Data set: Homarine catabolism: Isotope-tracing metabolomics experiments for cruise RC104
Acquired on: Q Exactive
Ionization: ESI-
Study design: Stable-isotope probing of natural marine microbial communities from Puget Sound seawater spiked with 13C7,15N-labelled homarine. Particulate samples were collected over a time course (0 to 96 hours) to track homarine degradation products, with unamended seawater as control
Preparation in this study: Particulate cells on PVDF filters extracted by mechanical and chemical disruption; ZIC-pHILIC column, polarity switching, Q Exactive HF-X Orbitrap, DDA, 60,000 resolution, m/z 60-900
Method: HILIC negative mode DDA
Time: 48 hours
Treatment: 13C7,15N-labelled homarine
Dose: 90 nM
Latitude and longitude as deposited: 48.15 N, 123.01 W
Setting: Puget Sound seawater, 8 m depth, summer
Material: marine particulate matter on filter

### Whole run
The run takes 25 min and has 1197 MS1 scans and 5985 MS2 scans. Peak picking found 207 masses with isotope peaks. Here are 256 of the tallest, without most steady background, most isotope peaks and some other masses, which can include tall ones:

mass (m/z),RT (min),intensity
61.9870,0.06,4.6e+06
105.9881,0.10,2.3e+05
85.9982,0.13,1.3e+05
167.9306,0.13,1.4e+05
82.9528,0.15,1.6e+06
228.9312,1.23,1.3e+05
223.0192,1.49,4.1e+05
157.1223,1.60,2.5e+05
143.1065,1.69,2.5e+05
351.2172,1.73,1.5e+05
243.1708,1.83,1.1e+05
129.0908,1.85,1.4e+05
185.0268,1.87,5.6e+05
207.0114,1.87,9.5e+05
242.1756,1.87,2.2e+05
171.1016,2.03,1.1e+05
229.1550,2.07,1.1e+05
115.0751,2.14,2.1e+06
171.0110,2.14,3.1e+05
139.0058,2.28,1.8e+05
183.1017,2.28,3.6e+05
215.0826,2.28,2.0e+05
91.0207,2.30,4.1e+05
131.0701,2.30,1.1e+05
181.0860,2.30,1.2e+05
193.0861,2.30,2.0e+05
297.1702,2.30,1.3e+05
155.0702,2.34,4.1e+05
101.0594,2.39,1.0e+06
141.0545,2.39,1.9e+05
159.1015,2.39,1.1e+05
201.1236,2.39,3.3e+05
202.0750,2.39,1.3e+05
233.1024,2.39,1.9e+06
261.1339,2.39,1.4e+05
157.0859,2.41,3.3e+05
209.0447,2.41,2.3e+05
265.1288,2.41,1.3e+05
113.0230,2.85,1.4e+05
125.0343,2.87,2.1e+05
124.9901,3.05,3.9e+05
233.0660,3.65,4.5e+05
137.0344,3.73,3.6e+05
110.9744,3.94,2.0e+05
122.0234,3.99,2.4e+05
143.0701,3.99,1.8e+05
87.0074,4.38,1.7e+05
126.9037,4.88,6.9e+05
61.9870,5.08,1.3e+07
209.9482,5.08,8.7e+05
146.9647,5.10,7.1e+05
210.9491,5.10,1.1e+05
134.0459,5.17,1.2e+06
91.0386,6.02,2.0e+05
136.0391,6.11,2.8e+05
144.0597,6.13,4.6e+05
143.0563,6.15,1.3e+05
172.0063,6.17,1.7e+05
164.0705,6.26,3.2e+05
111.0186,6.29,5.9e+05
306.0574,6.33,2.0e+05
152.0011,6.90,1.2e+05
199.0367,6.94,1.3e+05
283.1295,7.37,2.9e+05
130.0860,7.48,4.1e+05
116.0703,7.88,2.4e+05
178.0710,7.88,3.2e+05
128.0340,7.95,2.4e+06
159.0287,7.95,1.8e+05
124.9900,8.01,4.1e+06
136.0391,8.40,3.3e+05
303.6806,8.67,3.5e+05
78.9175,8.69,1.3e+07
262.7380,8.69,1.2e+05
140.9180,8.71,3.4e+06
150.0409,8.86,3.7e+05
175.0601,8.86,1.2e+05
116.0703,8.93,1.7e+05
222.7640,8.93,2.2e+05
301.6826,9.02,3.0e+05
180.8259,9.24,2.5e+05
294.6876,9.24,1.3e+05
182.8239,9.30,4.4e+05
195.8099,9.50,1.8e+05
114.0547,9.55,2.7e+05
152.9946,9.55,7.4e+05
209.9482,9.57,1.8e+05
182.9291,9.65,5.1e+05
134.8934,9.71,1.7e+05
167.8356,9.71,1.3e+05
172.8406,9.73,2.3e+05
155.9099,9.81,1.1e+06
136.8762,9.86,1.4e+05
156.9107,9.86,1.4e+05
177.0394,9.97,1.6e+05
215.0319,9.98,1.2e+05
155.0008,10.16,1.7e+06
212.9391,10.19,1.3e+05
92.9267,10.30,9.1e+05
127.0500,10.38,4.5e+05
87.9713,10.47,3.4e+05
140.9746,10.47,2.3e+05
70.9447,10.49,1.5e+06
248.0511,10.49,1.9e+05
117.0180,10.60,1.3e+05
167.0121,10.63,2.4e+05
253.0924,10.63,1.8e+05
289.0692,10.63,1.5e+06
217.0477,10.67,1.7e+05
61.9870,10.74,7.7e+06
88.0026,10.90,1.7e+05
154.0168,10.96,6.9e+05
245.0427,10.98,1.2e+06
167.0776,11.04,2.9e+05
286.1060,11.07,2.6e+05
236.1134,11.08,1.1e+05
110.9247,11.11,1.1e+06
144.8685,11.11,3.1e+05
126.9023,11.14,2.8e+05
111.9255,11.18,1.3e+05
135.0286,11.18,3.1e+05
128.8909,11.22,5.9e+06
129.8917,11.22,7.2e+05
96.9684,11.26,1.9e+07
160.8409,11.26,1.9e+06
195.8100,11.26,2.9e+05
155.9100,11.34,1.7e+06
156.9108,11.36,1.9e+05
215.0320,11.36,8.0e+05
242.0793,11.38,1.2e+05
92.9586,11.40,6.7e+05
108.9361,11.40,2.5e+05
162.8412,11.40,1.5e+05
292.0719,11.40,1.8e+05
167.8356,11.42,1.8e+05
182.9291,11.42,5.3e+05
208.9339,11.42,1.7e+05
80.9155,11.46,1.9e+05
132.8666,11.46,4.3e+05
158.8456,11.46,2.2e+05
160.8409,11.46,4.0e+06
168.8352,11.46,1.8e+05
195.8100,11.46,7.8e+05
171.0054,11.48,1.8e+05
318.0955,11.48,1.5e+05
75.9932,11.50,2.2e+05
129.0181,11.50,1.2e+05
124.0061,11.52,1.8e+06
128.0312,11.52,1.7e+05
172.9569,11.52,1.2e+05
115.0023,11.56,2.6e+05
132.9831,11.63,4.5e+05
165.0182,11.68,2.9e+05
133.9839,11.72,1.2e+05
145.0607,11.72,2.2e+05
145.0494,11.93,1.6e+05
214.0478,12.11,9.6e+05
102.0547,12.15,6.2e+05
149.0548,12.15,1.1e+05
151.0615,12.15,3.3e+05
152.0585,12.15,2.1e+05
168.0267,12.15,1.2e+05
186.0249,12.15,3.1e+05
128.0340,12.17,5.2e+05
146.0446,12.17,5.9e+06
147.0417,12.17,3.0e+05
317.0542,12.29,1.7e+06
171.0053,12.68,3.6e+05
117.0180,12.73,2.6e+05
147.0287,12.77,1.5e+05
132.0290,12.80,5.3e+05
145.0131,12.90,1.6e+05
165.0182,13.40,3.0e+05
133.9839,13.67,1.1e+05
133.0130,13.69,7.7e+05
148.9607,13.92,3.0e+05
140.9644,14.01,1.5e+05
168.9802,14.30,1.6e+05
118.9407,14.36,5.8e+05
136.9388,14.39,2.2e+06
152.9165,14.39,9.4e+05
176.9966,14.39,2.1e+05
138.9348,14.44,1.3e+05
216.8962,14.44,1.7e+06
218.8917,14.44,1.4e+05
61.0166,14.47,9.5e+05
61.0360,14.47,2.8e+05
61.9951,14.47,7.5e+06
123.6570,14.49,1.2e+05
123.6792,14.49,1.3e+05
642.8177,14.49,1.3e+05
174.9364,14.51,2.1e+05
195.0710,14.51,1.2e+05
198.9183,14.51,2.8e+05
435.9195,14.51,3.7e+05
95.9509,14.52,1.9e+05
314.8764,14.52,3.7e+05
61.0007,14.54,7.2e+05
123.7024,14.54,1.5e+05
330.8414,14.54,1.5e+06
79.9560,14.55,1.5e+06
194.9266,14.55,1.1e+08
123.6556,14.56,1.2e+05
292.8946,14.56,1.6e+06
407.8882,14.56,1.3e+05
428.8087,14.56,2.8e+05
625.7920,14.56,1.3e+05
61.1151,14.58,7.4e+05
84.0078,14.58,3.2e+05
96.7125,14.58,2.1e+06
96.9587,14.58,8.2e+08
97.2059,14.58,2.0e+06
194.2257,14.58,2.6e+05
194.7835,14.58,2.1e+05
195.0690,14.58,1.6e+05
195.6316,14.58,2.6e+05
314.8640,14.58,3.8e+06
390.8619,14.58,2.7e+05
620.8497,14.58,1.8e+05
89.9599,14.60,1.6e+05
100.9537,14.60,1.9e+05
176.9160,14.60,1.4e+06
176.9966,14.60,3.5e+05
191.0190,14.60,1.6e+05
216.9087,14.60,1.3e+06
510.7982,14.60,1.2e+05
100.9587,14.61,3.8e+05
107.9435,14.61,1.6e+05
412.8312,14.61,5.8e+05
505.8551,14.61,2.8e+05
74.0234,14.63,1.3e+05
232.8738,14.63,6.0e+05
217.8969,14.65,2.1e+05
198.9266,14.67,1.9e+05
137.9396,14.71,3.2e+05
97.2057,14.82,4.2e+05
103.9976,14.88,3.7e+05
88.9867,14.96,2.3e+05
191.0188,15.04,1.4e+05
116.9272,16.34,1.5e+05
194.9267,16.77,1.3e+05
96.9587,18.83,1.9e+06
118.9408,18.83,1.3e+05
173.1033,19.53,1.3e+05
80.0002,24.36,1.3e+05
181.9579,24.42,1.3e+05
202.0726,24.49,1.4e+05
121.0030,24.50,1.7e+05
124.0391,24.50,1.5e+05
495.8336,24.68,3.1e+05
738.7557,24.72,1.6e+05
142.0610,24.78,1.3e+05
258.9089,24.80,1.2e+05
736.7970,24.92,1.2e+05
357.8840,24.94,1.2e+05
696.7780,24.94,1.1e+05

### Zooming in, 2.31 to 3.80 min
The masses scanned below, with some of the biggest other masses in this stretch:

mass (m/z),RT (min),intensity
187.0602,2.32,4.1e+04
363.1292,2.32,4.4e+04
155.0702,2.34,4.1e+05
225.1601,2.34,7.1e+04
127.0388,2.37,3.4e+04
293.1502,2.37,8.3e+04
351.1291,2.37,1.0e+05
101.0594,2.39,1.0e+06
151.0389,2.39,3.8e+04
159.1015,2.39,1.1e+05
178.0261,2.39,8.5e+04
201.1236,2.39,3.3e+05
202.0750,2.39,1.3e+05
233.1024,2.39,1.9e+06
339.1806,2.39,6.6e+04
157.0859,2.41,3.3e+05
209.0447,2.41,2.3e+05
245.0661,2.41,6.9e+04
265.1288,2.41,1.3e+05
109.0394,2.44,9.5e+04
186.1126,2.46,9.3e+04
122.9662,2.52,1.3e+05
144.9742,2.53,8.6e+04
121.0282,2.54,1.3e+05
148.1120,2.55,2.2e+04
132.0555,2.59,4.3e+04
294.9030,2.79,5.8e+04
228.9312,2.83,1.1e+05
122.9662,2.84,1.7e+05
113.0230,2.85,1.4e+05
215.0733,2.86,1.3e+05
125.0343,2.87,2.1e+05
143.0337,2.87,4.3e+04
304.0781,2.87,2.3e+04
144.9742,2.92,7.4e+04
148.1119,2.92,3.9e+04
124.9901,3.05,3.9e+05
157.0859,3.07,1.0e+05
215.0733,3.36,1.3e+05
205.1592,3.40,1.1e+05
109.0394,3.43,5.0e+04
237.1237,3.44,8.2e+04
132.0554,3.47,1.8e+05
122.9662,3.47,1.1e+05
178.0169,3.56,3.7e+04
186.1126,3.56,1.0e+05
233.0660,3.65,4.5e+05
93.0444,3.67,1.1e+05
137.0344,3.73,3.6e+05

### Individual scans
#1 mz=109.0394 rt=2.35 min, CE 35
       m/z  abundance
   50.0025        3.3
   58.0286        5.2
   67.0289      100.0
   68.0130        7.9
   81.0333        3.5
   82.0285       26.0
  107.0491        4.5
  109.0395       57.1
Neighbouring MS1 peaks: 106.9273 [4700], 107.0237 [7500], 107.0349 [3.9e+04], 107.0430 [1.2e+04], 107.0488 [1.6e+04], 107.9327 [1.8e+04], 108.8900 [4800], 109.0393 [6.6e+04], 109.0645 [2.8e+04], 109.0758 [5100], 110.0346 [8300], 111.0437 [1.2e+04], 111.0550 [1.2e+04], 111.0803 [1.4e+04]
Mass differences fit HCN to 82.0285, C2H2O to 67.0289. Low-mass fragments fit 82.0285 C4H4NO-. Formula: undetermined. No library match.

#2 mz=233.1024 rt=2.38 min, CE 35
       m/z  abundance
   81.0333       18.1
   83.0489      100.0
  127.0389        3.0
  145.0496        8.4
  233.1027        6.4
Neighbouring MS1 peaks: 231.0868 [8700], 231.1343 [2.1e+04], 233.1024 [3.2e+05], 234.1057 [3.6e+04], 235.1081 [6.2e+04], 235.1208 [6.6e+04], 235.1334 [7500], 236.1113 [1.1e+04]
Ion formula probably C10H17O6-. Estimated probability 0.72.
Structure candidates for C10H18O6 [M-H]-, most likely first: 6-[2-(2-hydroxyethoxy)ethoxy]-6-oxohexanoic acid, O=C(O)CCCCC(=O)OCCOCCO, p=16%; 6-(2,4-dihydroxybutoxy)-6-oxohexanoic acid, O=C(O)CCCCC(=O)OCC(O)CCO, p=3%; other, p=81%
Peaks: 233.1027 C10H17O6- precursor; 145.0496 C6H9O4- (loss of C4H8O2); 83.0489 C5H7O-; 81.0333 C5H5O-

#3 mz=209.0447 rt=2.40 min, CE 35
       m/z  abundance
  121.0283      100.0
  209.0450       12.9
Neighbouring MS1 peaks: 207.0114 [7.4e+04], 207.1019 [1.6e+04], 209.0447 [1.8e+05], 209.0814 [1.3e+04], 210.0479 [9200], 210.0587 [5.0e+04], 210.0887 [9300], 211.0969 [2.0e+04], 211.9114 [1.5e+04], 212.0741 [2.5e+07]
Tentatively 4-[(2-hydroxyethoxy)carbonyl]benzoic acid, O=C(O)c1ccc(C(=O)OCCO)cc1 (C10H10O5, [M-H]-). Estimated probability 0.51.
Structure candidates for C10H10O5 [M-H]-, most likely first: 4-[(2-hydroxyethoxy)carbonyl]benzoic acid, O=C(O)c1ccc(C(=O)OCCO)cc1, p=51%; other, p=49%
Peaks: 209.0450 C10H9O5- precursor; 121.0283 C7H5O2- (loss of C3H4O3)

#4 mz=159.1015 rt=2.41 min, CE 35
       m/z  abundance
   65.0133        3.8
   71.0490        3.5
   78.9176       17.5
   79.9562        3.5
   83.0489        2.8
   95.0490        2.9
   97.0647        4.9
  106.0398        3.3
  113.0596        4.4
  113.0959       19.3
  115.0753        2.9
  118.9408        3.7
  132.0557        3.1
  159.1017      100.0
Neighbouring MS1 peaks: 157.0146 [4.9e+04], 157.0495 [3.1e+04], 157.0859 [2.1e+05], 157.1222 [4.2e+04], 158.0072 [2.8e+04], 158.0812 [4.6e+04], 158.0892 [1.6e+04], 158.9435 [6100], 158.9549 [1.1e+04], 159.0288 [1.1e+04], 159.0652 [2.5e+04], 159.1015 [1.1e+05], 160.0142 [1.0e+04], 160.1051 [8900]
Mass differences fit CH2O2 to 113.0959, C2H6O to 113.0596. Low-mass fragments fit 115.0753 C6H11O2-, 113.0959 C7H13O-, 113.0596 C6H9O2-, 97.0647 C6H9O-, 83.0489 C5H7O-, 71.0490 C4H7O-. Formula: undetermined. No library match.

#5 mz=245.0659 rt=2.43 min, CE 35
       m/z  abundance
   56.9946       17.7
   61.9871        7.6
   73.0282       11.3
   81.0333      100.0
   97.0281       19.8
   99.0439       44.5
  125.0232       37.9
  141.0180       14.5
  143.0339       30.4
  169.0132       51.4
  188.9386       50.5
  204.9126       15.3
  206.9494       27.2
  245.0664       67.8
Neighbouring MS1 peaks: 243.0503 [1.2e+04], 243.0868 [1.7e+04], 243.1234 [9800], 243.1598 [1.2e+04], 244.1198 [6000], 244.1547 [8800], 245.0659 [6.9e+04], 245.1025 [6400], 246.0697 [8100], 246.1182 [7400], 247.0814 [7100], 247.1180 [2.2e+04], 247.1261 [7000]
Low-mass fragments fit 141.0180 C6H5O4-, 125.0232 C6H5O3-, 99.0439 C5H7O2-, 97.0281 C5H5O2-, 81.0333 C5H5O-, 73.0282 C3H5O2-. Formula: undetermined. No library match.

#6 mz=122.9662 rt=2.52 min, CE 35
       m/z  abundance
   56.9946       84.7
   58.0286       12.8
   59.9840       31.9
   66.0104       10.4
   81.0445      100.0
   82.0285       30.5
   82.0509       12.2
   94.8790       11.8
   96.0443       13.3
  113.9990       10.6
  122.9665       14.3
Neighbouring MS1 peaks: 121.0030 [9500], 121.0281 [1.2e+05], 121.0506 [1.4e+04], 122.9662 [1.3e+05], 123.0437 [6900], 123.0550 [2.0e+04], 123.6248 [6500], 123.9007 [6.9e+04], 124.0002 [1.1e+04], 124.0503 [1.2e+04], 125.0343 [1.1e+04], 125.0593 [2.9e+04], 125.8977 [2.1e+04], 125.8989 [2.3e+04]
Formula: undetermined. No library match.

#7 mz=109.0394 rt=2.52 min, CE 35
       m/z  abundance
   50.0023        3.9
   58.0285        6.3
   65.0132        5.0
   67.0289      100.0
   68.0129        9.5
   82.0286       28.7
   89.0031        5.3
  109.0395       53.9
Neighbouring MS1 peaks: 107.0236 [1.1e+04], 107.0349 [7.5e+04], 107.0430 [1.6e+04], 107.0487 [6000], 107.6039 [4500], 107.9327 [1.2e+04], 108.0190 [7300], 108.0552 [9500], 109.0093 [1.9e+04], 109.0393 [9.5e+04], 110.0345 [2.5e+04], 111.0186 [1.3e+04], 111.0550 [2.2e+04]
Mass differences fit HCN to 82.0286, C2H2O to 67.0289. Low-mass fragments fit 82.0286 C4H4NO-. Formula: undetermined. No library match.

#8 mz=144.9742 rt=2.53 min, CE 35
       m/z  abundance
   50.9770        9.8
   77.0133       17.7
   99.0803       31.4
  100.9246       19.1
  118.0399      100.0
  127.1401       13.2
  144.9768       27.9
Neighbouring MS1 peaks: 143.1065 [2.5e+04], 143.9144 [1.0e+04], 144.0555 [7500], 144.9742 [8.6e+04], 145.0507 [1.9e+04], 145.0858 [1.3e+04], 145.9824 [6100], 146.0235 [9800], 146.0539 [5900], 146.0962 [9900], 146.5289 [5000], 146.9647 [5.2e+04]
Formula: undetermined. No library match.

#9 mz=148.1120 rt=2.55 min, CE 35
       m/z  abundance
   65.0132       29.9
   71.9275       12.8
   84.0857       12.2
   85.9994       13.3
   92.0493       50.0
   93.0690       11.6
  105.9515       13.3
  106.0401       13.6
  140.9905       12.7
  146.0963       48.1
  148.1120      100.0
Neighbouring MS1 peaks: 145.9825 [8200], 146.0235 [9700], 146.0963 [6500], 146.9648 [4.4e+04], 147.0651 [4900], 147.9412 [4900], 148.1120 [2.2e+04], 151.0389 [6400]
Ion C10H14N-, likely [M-H]- of C10H15N; structure open.

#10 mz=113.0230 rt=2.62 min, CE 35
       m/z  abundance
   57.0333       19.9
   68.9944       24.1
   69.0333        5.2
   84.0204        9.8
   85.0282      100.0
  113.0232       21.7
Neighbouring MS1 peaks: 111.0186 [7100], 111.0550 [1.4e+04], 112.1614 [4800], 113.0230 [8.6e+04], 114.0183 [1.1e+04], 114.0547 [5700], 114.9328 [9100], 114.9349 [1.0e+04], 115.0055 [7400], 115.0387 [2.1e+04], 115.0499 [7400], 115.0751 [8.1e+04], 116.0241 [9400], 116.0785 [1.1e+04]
Ion C5H5O3-, likely [M-H]- of C5H6O3; structure open. Estimated probability 0.89.
Structure candidates for C5H6O3 [M-H]-, most likely first: CC1=C(O)C(=O)CO1, p=33%; 2-methyloxolane-3,4-dione, CC1OCC(=O)C1=O, p=6%; 3-hydroxy-2H-pyran-5-one, O=C1C=C(O)COC1, p=4%; other, p=57%
Peaks: 113.0232 C5H5O3- precursor; 85.0282 C4H5O2- (loss of CO); 69.0333 C4H5O- (loss of CO2); 57.0333 C3H5O- (loss of C2O2)

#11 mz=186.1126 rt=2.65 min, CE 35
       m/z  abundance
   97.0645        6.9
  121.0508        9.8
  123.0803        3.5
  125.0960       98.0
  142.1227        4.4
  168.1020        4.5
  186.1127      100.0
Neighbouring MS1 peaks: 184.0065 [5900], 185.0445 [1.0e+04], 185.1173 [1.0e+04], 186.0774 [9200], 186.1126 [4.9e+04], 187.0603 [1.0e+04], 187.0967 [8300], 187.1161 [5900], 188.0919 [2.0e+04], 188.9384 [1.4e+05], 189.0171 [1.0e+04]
[M-H]- of C9H17NO3; a weak lead is 9-amino-9-oxononanoic acid, NC(=O)CCCCCCCC(=O)O or something close to it. Estimated probability 0.51.
Structure candidates for C9H17NO3 [M-H]-, most likely first: 9-amino-9-oxononanoic acid, NC(=O)CCCCCCCC(=O)O, p=36%; 8-amino-2-methyl-8-oxooctanoic acid, CC(CCCCCC(N)=O)C(=O)O, p=4%; other, p=60%
Peaks: 186.1127 C9H16NO3- precursor; 168.1020 C9H14NO2- (loss of H2O); 142.1227 C8H16NO- (loss of CO2); 125.0960 C8H13O- (loss of CH3NO2); 97.0645 C6H9O- (loss of C3H7NO2)

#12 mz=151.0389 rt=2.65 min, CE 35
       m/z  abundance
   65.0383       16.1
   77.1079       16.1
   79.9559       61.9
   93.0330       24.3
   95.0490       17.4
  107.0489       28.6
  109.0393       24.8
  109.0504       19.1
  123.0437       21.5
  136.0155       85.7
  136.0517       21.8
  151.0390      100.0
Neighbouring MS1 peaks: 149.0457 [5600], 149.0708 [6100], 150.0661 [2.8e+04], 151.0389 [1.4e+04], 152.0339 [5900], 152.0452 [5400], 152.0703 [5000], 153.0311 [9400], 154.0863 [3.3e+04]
Mass differences fit CO to 123.0437, CO2 to 107.0489, C3H2O3 to 65.0383. Low-mass fragments fit 123.0437 C7H7O2-, 109.0393 C5H5N2O-, 107.0489 C7H7O-, 95.0490 C6H7O-. Formula: undetermined. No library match.

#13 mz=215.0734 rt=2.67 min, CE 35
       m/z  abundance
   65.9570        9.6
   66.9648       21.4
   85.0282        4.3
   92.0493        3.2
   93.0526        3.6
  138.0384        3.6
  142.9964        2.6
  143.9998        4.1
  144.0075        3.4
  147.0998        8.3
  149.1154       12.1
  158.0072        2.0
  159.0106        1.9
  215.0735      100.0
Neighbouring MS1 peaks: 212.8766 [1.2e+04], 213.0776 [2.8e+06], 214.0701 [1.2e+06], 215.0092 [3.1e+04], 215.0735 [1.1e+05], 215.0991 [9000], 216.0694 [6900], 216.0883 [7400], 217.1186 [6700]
Low-mass fragments fit 85.0282 C4H5O2-. Formula: undetermined. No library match.

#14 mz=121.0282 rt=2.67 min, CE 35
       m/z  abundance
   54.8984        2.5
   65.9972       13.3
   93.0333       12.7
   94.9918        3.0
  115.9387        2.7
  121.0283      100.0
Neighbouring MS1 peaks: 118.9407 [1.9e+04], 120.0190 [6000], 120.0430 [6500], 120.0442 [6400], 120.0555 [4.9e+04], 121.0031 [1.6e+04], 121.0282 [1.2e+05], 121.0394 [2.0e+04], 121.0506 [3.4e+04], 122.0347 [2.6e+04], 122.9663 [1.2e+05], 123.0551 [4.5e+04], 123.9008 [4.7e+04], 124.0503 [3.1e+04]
Mass differences fit CO to 93.0333. Low-mass fragments fit 93.0333 C6H5O-. Formula: undetermined. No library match.

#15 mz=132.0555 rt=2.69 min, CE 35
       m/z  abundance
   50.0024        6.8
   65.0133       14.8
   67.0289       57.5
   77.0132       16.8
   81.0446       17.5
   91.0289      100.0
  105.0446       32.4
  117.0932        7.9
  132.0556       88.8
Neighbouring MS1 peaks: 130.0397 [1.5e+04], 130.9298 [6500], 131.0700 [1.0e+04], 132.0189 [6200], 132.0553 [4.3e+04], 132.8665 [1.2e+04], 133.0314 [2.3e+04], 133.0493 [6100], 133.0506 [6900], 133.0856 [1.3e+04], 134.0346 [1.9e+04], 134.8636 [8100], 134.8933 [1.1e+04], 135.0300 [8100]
Mass differences fit HCN to 105.0446. Low-mass fragments fit 105.0446 C6H5N2-, 91.0289 C5H3N2-. Formula: undetermined. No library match.

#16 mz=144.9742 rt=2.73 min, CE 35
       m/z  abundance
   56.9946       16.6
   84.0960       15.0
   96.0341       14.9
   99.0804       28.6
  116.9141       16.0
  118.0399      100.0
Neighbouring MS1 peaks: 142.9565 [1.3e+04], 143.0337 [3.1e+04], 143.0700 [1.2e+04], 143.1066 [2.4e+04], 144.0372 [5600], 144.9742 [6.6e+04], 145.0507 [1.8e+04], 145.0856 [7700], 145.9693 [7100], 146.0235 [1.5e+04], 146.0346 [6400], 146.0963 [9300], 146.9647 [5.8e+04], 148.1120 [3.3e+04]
Formula: undetermined. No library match.

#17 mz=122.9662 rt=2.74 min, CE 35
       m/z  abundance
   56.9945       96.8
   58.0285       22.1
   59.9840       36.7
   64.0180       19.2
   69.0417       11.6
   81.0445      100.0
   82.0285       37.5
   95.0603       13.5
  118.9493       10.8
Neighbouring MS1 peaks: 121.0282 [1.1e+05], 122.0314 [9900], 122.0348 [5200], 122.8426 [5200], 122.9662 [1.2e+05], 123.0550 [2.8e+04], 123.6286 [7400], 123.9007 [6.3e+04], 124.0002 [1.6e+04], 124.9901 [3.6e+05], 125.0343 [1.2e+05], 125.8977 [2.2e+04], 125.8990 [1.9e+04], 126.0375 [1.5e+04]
Formula: undetermined. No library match.

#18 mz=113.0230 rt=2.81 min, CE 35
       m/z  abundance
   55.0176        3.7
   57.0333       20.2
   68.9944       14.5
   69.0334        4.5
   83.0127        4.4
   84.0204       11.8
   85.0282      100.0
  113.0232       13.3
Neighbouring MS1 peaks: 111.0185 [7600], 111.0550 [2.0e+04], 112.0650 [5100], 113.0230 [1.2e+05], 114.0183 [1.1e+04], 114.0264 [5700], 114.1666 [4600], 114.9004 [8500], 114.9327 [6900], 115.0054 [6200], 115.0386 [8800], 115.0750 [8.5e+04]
Ion C5H5O3-, likely [M-H]- of C5H6O3; structure open. Estimated probability 0.89.
Structure candidates for C5H6O3 [M-H]-, most likely first: CC1=C(O)C(=O)CO1, p=33%; 2-methyloxolane-3,4-dione, CC1OCC(=O)C1=O, p=6%; 3-hydroxy-2H-pyran-5-one, O=C1C=C(O)COC1, p=4%; other, p=57%
Peaks: 113.0232 C5H5O3- precursor; 85.0282 C4H5O2- (loss of CO); 83.0127 C4H3O2- (loss of CH2O); 69.0334 C4H5O- (loss of CO2); 57.0333 C3H5O- (loss of C2O2)

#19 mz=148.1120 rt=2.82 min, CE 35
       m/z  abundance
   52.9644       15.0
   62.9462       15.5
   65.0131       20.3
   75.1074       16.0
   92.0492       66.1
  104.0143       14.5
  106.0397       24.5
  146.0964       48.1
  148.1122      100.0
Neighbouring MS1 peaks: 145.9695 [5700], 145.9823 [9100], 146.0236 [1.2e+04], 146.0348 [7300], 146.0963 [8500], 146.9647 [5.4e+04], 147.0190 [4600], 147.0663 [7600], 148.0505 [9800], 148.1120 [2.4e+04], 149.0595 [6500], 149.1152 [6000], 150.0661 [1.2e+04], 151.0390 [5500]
Ion C10H14N-, likely [M-H]- of C10H15N; structure open.

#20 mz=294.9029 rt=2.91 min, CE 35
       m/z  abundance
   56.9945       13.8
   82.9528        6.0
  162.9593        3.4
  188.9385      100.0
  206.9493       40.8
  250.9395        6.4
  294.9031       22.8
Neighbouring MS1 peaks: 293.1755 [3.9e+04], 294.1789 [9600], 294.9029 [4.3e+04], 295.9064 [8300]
Likely inorganic or metal-containing ion. Estimated probability 0.80.

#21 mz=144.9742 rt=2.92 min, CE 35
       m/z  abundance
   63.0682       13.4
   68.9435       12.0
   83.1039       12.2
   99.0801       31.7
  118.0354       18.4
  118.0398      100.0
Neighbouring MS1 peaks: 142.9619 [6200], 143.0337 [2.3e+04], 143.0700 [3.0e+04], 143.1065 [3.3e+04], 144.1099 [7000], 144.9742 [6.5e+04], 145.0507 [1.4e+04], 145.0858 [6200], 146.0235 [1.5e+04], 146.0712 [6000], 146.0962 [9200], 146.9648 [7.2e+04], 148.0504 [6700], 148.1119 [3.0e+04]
Formula: undetermined. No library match.

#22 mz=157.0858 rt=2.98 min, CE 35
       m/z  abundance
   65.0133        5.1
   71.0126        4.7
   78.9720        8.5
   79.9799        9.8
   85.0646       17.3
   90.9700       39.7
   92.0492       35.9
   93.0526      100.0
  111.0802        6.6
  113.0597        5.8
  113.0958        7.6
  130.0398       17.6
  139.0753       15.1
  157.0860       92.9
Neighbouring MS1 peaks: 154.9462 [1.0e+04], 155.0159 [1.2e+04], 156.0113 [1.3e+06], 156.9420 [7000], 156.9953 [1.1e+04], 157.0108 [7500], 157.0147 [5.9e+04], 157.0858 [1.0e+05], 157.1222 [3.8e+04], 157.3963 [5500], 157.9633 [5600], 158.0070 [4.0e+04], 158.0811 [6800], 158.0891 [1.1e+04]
Composition C8H13O3-; not identified further. The spectrum may be mixed.

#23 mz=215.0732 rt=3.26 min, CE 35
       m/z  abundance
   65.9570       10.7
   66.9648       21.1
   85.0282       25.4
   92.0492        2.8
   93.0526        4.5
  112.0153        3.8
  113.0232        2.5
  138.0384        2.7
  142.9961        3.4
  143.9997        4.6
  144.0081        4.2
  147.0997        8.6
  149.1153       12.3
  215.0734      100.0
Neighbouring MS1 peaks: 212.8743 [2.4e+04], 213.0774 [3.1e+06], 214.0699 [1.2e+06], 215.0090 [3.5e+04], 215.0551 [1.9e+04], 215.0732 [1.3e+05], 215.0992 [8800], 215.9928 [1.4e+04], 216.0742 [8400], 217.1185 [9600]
Low-mass fragments fit 113.0232 C5H5O3-, 85.0282 C4H5O2-. Formula: undetermined. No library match.

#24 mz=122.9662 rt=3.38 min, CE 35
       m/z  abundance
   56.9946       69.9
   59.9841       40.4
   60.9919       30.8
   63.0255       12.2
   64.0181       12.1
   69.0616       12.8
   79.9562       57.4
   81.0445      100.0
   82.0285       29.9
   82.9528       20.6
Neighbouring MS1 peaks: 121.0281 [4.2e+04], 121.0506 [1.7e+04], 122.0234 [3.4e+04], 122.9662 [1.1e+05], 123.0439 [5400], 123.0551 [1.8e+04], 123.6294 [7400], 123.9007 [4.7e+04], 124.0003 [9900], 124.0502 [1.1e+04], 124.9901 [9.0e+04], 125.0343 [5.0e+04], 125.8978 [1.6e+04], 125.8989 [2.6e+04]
Formula: undetermined. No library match.

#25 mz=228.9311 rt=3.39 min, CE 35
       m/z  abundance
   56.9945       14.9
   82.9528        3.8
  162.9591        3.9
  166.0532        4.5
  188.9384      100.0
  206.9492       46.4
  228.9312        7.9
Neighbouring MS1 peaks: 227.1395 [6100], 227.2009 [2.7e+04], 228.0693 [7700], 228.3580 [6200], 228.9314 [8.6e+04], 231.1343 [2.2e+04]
Likely inorganic or metal-containing ion. Estimated probability 0.80.

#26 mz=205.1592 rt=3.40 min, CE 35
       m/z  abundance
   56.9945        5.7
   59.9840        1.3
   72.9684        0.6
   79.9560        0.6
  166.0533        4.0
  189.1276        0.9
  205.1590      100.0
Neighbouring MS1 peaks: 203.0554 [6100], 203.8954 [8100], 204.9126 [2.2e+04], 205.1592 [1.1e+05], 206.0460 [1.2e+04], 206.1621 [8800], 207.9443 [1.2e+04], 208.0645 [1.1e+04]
Ion formula probably C14H21O-. May be an in-source fragment.

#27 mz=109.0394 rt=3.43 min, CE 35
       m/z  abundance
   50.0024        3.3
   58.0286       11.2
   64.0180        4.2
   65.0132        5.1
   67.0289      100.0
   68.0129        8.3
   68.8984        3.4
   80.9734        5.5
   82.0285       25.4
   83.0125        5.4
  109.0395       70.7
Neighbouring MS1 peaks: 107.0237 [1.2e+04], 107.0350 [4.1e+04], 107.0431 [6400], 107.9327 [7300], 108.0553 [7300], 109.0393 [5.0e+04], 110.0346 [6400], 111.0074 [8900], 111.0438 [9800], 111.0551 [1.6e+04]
Mass differences fit HCN to 82.0285, C2H2O to 67.0289. Low-mass fragments fit 82.0285 C4H4NO-. Formula: undetermined. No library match.

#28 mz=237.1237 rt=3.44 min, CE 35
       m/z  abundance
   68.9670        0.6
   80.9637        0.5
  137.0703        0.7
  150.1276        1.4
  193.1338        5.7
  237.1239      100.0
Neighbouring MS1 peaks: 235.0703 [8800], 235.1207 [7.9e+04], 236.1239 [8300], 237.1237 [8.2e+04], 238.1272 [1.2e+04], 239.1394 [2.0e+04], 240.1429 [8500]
Low-mass fragments fit 150.1276 C10H16N-, 137.0703 C7H9N2O-. Formula: undetermined. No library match.

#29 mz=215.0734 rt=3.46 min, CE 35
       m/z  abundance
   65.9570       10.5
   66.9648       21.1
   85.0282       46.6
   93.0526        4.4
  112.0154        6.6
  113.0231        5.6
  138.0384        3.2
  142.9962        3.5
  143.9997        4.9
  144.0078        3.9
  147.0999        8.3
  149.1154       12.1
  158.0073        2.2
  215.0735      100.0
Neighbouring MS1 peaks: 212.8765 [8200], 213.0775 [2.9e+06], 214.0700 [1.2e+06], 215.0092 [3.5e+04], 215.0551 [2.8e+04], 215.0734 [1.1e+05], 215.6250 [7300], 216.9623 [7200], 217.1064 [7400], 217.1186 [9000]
Low-mass fragments fit 113.0231 C5H5O3-, 85.0282 C4H5O2-. Formula: undetermined. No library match.

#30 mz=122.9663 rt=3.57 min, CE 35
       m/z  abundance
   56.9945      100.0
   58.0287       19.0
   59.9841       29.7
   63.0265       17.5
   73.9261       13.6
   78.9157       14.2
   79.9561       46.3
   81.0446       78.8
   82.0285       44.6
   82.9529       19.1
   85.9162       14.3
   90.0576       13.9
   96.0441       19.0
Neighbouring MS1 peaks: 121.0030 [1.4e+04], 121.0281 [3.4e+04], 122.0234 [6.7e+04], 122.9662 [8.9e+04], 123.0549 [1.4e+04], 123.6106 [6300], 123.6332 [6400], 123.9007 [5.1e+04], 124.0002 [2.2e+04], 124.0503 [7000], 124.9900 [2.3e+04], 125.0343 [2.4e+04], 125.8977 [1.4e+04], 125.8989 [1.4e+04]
Formula: undetermined. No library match.

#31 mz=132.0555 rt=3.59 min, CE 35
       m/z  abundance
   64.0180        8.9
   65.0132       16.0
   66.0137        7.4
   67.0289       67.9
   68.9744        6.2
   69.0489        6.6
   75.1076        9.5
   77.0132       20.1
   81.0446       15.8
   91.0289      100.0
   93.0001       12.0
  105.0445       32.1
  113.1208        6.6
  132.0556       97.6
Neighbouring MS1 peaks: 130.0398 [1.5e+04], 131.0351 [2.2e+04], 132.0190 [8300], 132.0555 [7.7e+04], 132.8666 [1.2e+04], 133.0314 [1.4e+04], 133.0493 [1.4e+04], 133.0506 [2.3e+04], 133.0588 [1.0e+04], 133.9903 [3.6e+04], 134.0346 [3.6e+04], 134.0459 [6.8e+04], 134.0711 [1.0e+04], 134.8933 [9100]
Mass differences fit HCN to 105.0445. Low-mass fragments fit 105.0445 C6H5N2-, 91.0289 C5H3N2-. Formula: undetermined. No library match.

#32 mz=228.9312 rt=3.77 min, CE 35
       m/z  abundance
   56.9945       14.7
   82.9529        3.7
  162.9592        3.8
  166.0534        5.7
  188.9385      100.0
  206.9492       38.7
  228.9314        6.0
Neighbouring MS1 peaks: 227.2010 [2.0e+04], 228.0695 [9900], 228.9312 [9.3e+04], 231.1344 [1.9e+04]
Likely inorganic or metal-containing ion. Estimated probability 0.80.

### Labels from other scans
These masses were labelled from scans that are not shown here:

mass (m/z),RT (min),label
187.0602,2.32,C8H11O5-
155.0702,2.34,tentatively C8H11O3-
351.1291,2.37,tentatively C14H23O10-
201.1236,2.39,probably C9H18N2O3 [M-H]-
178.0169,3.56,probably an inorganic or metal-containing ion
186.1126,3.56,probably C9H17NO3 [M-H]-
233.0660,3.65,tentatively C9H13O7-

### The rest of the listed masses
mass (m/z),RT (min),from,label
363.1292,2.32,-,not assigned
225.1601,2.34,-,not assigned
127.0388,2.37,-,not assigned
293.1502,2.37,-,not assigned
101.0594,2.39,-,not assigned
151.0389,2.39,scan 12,not assigned
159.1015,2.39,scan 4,not assigned
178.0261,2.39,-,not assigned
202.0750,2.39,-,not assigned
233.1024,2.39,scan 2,tentatively C10H17O6-
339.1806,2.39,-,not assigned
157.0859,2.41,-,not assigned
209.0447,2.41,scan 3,"tentatively 4-[(2-hydroxyethoxy)carbonyl]benzoic acid, C10H10O5 [M-H]-, usually a lab contaminant"
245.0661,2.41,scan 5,not assigned
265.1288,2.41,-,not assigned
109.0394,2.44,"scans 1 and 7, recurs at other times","not assigned (perhaps background, or a peak's tail)"
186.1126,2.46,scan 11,"tentatively 9-amino-9-oxononanoic acid or an isomer, C9H17NO3 [M-H]-"
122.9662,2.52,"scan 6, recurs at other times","not assigned (perhaps background, or a peak's tail)"
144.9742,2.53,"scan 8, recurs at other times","not assigned (perhaps background, or a peak's tail)"
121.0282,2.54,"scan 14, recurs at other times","not assigned (perhaps background, or a peak's tail)"
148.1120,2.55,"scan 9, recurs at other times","probably C10H15N [M-H]- (perhaps background, or a peak's tail)"
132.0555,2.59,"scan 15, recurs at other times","not assigned (perhaps background, or a peak's tail)"
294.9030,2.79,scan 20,probably an inorganic or metal-containing ion
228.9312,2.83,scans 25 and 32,probably an inorganic or metal-containing ion
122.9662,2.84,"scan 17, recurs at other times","not assigned (perhaps background, or a peak's tail)"
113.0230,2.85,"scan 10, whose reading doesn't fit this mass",not assigned
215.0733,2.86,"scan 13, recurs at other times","not assigned (perhaps background, or a peak's tail)"
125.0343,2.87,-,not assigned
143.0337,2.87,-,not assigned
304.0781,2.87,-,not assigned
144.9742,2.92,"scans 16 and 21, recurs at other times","not assigned (perhaps background, or a peak's tail)"
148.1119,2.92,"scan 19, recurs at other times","probably C10H15N [M-H]- (perhaps background, or a peak's tail)"
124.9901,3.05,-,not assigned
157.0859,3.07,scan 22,probably C8H13O3- (the spectrum may be mixed)
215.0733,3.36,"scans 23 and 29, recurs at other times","not assigned (perhaps background, or a peak's tail)"
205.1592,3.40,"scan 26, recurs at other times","tentatively C14H21O- (perhaps background, or a peak's tail)"
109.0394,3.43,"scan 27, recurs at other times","not assigned (perhaps background, or a peak's tail)"
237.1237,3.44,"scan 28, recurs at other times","not assigned (perhaps background, or a peak's tail)"
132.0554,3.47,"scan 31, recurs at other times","not assigned (perhaps background, or a peak's tail)"
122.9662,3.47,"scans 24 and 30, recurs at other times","not assigned (perhaps background, or a peak's tail)"
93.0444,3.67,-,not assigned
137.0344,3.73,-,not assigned